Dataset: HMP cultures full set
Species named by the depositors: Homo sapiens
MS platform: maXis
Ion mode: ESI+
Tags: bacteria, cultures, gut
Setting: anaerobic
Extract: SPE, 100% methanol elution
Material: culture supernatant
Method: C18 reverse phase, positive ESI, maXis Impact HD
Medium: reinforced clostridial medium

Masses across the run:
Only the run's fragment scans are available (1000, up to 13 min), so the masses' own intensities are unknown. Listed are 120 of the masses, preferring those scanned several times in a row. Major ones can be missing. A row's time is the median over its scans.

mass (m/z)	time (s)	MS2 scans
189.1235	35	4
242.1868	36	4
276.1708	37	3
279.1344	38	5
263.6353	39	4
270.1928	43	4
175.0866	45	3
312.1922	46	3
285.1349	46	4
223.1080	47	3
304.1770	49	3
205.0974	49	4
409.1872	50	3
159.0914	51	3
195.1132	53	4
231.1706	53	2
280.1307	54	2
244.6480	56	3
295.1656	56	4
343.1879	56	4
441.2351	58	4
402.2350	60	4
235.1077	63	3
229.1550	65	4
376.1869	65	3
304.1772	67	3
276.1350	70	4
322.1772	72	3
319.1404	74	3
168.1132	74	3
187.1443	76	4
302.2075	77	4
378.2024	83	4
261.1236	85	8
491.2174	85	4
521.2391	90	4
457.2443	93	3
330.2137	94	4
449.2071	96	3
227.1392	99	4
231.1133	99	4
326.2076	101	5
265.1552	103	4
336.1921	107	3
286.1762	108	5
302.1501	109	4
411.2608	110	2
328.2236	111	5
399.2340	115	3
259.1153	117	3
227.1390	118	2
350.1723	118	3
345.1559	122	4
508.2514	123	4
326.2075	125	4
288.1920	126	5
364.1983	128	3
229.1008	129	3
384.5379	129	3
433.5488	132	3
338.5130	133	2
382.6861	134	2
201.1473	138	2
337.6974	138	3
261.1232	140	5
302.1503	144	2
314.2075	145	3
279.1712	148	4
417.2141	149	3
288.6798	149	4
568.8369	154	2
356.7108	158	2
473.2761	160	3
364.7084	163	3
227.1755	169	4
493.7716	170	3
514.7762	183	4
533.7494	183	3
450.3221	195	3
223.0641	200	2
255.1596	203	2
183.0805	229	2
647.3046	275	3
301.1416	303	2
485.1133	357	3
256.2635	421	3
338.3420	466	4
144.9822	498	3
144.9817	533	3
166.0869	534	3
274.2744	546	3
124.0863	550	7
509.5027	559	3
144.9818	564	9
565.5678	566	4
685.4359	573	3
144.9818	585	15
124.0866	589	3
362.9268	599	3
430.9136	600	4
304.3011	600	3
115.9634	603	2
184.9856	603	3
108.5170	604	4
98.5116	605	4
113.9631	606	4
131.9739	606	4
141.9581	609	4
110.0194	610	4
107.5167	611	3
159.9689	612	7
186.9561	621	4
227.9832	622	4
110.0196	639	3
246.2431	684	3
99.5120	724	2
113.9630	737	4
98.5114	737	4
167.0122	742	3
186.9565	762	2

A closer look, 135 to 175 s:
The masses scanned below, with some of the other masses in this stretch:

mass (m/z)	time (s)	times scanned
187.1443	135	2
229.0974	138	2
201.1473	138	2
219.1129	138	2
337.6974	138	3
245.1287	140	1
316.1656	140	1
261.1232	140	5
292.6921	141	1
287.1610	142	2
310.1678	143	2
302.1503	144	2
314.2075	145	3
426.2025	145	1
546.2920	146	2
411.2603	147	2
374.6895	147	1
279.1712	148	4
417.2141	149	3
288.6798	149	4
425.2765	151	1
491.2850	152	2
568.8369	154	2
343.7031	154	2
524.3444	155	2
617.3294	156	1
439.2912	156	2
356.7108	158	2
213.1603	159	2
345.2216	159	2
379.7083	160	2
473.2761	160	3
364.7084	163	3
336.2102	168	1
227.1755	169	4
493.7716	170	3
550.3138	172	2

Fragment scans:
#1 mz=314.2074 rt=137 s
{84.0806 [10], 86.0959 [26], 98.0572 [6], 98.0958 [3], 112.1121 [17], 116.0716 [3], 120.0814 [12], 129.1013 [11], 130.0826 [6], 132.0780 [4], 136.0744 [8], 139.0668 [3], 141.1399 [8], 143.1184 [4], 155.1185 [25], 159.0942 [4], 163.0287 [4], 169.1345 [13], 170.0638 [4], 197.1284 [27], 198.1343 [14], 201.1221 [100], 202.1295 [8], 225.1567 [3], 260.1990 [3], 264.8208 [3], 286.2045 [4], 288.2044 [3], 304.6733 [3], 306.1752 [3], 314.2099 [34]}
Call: Composition C15H28N3O4+; not identified further. Confidence 0.95. Likely class: Carboxylic acids and derivatives. A better scan would help confirm this.
Annotated peaks: 314.2099 C15H28N3O4+ precursor | 201.1221 C9H17N2O3+ (C6H11NO lost) | 197.1284 C10H17N2O2+ (C5H11NO2 lost) | 155.1185 C8H15N2O+ (C7H13NO3 lost) | 136.0744 C8H10NO+ (C7H18N2O3 lost) | 129.1013 C6H13N2O+ (C9H15NO3 lost) | 120.0814 C8H10N+ (C7H18N2O4 lost) | 112.1121 C7H14N+ | 86.0959 C5H12N+ | 84.0806 C5H10N+

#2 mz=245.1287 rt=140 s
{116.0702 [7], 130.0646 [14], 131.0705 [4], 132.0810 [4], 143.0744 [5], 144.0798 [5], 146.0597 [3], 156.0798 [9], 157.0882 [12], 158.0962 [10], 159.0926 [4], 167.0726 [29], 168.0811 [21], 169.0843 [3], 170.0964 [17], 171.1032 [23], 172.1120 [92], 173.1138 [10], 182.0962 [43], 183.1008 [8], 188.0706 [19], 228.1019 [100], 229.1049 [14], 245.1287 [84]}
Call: Composition C14H17N2O2+; not identified further. Confidence 1.00.
Annotated peaks: 245.1287 C14H17N2O2+ precursor | 228.1019 C14H14NO2+ (NH3 lost) | 188.0706 C11H10NO2+ (C3H7N lost) | 182.0962 C13H12N+ (CH5NO2 lost) | 172.1120 C12H14N+ (C2H3NO2 lost) | 171.1032 C12H13N+• | 170.0964 C12H12N+ (C2H5NO2 lost) | 168.0811 C12H10N+ (C2H7NO2 lost) | 167.0726 C12H9N+• | 158.0962 C11H12N+ (C3H5NO2 lost) | 157.0882 C11H11N+• | 156.0798 C11H10N+ (C3H7NO2 lost) | 144.0798 C10H10N+ (C4H7NO2 lost) | 130.0646 C9H8N+ (C5H9NO2 lost) | 116.0702 C5H10NO2+ (C9H7N lost)

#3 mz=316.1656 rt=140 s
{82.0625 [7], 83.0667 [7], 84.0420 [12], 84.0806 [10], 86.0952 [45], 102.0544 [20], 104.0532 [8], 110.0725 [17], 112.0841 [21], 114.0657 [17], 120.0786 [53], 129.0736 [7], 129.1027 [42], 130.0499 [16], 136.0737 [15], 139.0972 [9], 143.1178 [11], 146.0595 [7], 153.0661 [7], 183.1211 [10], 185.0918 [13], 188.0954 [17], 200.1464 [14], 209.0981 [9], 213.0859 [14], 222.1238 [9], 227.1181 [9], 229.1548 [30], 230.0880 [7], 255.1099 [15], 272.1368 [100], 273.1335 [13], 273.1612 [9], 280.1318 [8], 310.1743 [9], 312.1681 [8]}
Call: Ion formula probably C17H22N3O3+. Confidence 0.51.
Annotated peaks: 273.1335 C16H19NO3+• | 272.1368 C15H18N3O2+ (C2H4O lost) | 227.1181 C14H15N2O+ (C3H7NO2 lost) | 222.1238 C11H16N3O2+ (C6H6O lost) | 185.0918 C8H13N2O3+ (C9H9N lost) | 153.0661 C7H9N2O2+ (C10H13NO lost) | 146.0595 C9H8NO+ (C8H14N2O2 lost) | 143.1178 C7H15N2O+ (C10H7NO2 lost) | 130.0499 C5H8NO3+ (C12H14N2 lost) | 129.1027 C6H13N2O+ (C11H9NO2 lost) | 114.0657 C4H8N3O+ | 102.0544 C4H8NO2+ | 86.0952 C5H12N+ | 84.0806 C5H10N+

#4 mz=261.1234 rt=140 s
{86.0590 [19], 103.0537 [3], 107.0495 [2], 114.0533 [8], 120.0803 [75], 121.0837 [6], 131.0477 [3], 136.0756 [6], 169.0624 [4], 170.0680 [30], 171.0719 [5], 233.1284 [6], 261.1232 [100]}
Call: C14H16N2O3, [M+H]+: cyclo(Phe-4-Hyp) or an isomer (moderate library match). O=C1NC(Cc2ccccc2)C(=O)N2CC(O)CC12.
Annotated peaks: 261.1232 C14H17N2O3+ precursor | 233.1284 C13H17N2O2+ (CO lost) | 170.0680 C7H10N2O3+• | 131.0477 C9H7O+ (C5H10N2O2 lost) | 120.0803 C8H10N+ (C6H7NO3 lost) | 114.0533 C5H8NO2+ (C9H9NO lost) | 103.0537 C8H7+ (C6H10N2O3 lost)

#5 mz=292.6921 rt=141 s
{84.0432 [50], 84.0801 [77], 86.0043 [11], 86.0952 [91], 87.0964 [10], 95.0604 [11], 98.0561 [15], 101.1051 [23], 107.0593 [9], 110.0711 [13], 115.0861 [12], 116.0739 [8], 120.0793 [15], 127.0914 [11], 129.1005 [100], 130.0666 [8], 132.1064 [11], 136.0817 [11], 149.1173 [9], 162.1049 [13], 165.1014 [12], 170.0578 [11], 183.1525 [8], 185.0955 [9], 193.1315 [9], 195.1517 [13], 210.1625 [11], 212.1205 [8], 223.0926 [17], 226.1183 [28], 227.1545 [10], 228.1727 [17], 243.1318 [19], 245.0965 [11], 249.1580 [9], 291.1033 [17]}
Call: Fragments with one fitting formula: 86.0952 C5H12N+, 84.0801 C5H10N+. Possible markers: 86.0952 (leucine or isoleucine immonium), 84.0801 (lysine or pipecolate immonium).

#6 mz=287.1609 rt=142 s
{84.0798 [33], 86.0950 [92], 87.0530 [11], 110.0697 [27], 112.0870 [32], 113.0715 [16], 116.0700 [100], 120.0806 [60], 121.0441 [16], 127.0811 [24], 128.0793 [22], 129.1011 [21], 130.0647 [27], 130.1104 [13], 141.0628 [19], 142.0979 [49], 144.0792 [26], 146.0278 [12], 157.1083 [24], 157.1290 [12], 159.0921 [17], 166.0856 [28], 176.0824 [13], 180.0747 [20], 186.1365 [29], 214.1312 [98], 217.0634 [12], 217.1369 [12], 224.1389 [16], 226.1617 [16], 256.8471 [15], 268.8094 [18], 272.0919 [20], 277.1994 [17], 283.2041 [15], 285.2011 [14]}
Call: Losses from the precursor: C8H13NO5 to 84.0798. Fragments with one fitting formula: 120.0806 C8H10N+, 116.0700 C5H10NO2+, 113.0715 C5H9N2O+, 86.0950 C5H12N+, 84.0798 C5H10N+. Possible markers: 120.0806 (phenylalanine immonium), 86.0950 (leucine or isoleucine immonium), 84.0798 (lysine or pipecolate immonium).

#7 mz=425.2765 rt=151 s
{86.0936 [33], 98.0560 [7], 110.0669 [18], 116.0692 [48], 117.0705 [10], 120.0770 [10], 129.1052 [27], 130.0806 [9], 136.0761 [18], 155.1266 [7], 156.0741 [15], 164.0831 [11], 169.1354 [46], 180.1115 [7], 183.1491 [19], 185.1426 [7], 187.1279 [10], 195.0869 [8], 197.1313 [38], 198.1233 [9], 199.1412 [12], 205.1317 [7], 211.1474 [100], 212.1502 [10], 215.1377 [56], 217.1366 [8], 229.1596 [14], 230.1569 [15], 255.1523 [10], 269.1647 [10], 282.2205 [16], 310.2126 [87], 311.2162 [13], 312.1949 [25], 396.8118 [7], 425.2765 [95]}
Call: C21H37N4O5+; most likely C21H36N4O5 as [M+H]+. No structure assigned. Confidence 0.94.
Annotated peaks: 425.2765 C21H37N4O5+ precursor | 312.1949 C20H26NO2+ | 310.2126 C16H28N3O3+ (C5H9NO2 lost) | 282.2205 C20H28N+ | 229.1596 C16H21O+ (C5H16N4O4 lost) | 215.1377 C10H19N2O3+ | 211.1474 C16H19+ | 205.1317 C12H17N2O+ | 198.1233 C9H16N3O2+ | 197.1313 C15H17+ | 195.0869 C8H11N4O2+ | 183.1491 C10H19N2O+ | 180.1115 C9H14N3O+ | 164.0831 C10H12O2+• | 136.0761 C8H10NO+ | 120.0770 C3H10N3O2+
Possible structures for C21H36N4O5 [M+H]+ (probability): CC(C)CC(N)C(=O)N1CCCC1C(=O)NC(C(=O)N1CCCC1C(=O)O)C(C)C (in silico), p=7% | CCC(C)C(N)C(=O)N1CCCC1C(=O)NC(C(=O)N1CCCC1C(=O)O)C(C)C (in silico), p=5% | not listed, p=88%

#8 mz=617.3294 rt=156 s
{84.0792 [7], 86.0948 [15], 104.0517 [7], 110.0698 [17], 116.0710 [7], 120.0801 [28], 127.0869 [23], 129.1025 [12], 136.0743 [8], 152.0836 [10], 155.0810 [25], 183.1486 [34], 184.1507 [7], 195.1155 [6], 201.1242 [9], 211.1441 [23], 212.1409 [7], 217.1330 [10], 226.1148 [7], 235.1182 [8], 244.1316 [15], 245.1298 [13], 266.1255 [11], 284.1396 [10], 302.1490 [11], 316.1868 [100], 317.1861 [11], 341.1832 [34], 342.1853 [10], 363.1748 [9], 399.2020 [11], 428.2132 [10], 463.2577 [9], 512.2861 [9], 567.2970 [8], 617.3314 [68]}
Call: C30H45N6O8+; most likely C30H44N6O8 as [M+H]+. No structure assigned. Confidence 0.96. Likely class: Polypeptides.
Annotated peaks: 617.3314 C30H45N6O8+ precursor | 512.2861 C27H38N5O5+ (C3H7NO3 lost) | 463.2577 C28H35N2O4+ (C2H10N4O4 lost) | 317.1861 C18H25N2O3+ | 316.1868 C14H26N3O5+ | 302.1490 C16H20N3O3+ | 284.1396 C16H18N3O2+ | 245.1298 C19H17+ | 244.1316 C15H18NO2+ | 226.1148 C5H16N5O5+ | 217.1330 C13H17N2O+ | 211.1441 C11H19N2O2+ | 201.1242 C9H17N2O3+ | 195.1155 C15H15+ | 183.1486 C10H19N2O+ | 155.0810 C7H11N2O2+ | 136.0743 C8H10NO+ | 129.1025 C6H13N2O+ | 127.0869 C6H11N2O+ | 120.0801 C8H10N+ | 116.0710 C5H10NO2+ | 110.0698 C5H8N3+ | 84.0792 C5H10N+
Possible structures for C30H44N6O8 [M+H]+ (probability): CCC(C)C(NC(=O)C1CCCN1C(=O)C(Cc1ccccc1)NC(=O)C1CCCN1C(=O)CN)C(=O)NC(CO)C(=O)O (in silico), p=9% | CC(C)CC(NC(=O)C1CCCN1C(=O)C(Cc1ccccc1)NC(=O)C1CCCN1C(=O)CN)C(=O)NC(CO)C(=O)O (in silico), p=3% | not listed, p=88%

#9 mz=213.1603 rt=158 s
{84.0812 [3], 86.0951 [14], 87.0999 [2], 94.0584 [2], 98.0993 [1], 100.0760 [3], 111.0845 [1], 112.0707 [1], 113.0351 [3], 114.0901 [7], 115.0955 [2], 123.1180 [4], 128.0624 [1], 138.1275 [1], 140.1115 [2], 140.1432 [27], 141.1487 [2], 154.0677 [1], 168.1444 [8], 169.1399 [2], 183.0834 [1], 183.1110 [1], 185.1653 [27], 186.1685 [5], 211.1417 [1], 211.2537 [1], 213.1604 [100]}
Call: Composition C11H21N2O2+; not identified further. Confidence 0.98.
Annotated peaks: 213.1604 C11H21N2O2+ precursor | 185.1653 C10H21N2O+ (CO lost) | 183.1110 C9H15N2O2+ (C2H6 lost) | 140.1432 C9H18N+ (C2H3NO2 lost) | 138.1275 C9H16N+ (C2H5NO2 lost) | 114.0901 C6H12NO+ (C5H9NO lost) | 113.0351 C4H5N2O2+ (C7H16 lost) | 100.0760 C5H10NO+ (C6H11NO lost) | 86.0951 C5H12N+ (C6H9NO2 lost) | 84.0812 C5H10N+ (C6H11NO2 lost)

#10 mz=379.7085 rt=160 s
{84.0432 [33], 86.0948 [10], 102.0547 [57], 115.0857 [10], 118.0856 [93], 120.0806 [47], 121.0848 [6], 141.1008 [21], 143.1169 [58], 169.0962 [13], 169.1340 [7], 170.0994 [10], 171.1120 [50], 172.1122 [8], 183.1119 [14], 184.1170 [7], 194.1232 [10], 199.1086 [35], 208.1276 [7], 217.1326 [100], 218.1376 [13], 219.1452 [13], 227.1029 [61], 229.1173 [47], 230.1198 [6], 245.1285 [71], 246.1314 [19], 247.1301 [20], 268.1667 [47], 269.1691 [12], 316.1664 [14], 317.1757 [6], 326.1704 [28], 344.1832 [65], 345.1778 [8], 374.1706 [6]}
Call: Fragments with one fitting formula: 172.1122 C12H14N+, 169.1340 C9H17N2O+, 120.0806 C8H10N+, 118.0856 C5H12NO2+, 115.0857 C5H11N2O+, 102.0547 C4H8NO2+. Possible markers: 120.0806 (phenylalanine immonium).

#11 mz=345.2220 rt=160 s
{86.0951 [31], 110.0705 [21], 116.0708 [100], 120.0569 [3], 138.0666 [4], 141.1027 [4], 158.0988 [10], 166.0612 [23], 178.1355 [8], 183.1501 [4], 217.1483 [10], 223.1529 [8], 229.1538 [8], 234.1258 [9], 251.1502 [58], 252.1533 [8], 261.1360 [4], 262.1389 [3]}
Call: Fragments with one fitting formula: 116.0708 C5H10NO2+, 86.0951 C5H12N+. Possible markers: 86.0951 (leucine or isoleucine immonium).

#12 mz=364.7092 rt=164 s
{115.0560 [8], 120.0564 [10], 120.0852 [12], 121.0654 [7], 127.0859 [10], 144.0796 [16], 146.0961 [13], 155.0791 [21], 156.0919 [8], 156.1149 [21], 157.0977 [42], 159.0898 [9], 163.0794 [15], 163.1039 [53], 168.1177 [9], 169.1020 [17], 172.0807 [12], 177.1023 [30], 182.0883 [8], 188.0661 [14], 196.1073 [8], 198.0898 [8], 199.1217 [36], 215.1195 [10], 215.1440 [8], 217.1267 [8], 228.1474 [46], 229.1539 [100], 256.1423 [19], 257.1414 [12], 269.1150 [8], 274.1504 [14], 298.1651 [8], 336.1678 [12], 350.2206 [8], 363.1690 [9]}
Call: Fragments with one fitting formula: 146.0961 C10H12N+, 121.0654 C8H9O+.

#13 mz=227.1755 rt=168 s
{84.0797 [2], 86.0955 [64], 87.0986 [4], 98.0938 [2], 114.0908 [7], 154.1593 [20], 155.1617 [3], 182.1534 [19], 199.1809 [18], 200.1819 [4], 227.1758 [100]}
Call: [M+H]+ of C12H22N2O2; a weak lead is Cyclo(L-leucyl-leucyl), CC(C)CC1NC(=O)C(CC(C)C)NC1=O or something close to it. Confidence 0.51.
Annotated peaks: 227.1758 C12H23N2O2+ precursor | 199.1809 C11H23N2O+ (CO lost) | 182.1534 C11H20NO+ (CH3NO lost) | 154.1593 C10H20N+ (C2H3NO2 lost) | 114.0908 C6H12NO+ (C6H11NO lost) | 86.0955 C5H12N+ (C7H11NO2 lost)

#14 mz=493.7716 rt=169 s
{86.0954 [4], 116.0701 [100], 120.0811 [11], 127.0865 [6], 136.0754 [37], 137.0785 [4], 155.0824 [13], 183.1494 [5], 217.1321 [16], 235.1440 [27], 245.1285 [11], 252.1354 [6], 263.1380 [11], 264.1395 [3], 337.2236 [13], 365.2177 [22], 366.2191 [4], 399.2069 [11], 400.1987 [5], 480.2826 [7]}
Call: Fragments with one fitting formula: 120.0811 C8H10N+, 116.0701 C5H10NO2+.

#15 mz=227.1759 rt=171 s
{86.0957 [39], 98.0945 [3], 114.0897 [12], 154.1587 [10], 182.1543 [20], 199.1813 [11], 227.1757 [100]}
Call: [M+H]+ of C12H22N2O2; a weak lead is Cyclo(L-leucyl-leucyl), CC(C)CC1NC(=O)C(CC(C)C)NC1=O or something close to it. Confidence 0.50. Likely class: Carboxylic acids and derivatives.
Annotated peaks: 227.1757 C12H23N2O2+ precursor | 199.1813 C11H23N2O+ (CO lost) | 182.1543 C11H20NO+ (CH3NO lost) | 154.1587 C10H20N+ (C2H3NO2 lost) | 114.0897 C6H12NO+ (C6H11NO lost) | 86.0957 C5H12N+ (C7H11NO2 lost)

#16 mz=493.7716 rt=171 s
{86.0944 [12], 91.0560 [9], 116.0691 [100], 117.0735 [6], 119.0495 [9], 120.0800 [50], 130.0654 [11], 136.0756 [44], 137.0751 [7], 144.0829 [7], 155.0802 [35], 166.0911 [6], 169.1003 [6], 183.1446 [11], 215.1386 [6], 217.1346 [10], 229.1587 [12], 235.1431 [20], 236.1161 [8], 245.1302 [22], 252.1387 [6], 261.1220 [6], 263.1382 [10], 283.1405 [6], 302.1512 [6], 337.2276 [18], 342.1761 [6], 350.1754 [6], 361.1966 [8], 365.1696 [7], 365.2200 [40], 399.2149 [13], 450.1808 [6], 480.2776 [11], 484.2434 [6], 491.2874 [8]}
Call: Fragments with one fitting formula: 169.1003 C13H13+, 130.0654 C9H8N+, 120.0800 C8H10N+, 116.0691 C5H10NO2+. Possible markers: 120.0800 (phenylalanine immonium).

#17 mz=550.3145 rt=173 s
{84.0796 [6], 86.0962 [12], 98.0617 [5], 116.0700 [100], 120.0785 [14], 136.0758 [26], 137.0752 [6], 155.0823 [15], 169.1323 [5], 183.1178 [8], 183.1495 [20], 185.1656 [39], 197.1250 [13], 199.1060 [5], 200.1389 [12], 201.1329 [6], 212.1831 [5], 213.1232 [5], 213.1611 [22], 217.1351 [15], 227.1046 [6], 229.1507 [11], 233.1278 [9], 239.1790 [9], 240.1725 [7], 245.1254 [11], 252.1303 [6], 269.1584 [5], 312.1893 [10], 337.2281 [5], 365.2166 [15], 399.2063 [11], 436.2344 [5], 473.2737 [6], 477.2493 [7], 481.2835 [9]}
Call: Fragments with one fitting formula: 136.0758 C8H10NO+, 116.0700 C5H10NO2+, 86.0962 C5H12N+, 84.0796 C5H10N+. Possible markers: 136.0758 (tyrosine immonium).

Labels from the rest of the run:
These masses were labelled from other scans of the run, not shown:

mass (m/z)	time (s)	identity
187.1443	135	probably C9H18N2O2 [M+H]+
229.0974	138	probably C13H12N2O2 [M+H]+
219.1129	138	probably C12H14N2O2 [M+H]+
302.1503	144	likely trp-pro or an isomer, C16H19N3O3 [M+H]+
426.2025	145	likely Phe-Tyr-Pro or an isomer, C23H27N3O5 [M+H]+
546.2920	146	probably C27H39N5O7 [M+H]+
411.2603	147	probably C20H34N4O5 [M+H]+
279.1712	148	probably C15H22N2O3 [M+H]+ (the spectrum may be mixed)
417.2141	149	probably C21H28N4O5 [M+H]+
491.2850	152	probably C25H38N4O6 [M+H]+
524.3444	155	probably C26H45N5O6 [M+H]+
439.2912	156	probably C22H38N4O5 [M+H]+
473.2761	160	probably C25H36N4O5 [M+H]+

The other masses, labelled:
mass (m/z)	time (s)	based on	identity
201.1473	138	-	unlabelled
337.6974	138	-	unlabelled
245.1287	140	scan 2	C14H17N2O2+
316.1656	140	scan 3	tentatively C17H22N3O3+
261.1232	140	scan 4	tentatively cyclo(Phe-4-Hyp) or an isomer, C14H16N2O3 [M+H]+
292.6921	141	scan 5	unlabelled
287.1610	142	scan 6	unlabelled
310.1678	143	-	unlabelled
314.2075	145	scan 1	probably C15H28N3O4+
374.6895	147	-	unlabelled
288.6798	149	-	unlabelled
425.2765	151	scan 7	probably C21H36N4O5 [M+H]+
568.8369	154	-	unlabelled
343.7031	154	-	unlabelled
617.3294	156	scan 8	probably C30H44N6O8 [M+H]+
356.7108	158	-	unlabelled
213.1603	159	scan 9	C11H21N2O2+
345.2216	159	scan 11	unlabelled
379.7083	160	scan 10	unlabelled
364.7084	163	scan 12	unlabelled
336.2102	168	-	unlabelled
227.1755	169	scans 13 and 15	tentatively Cyclo(L-leucyl-leucyl) or an isomer, C12H22N2O2 [M+H]+
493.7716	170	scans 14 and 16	unlabelled
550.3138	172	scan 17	unlabelled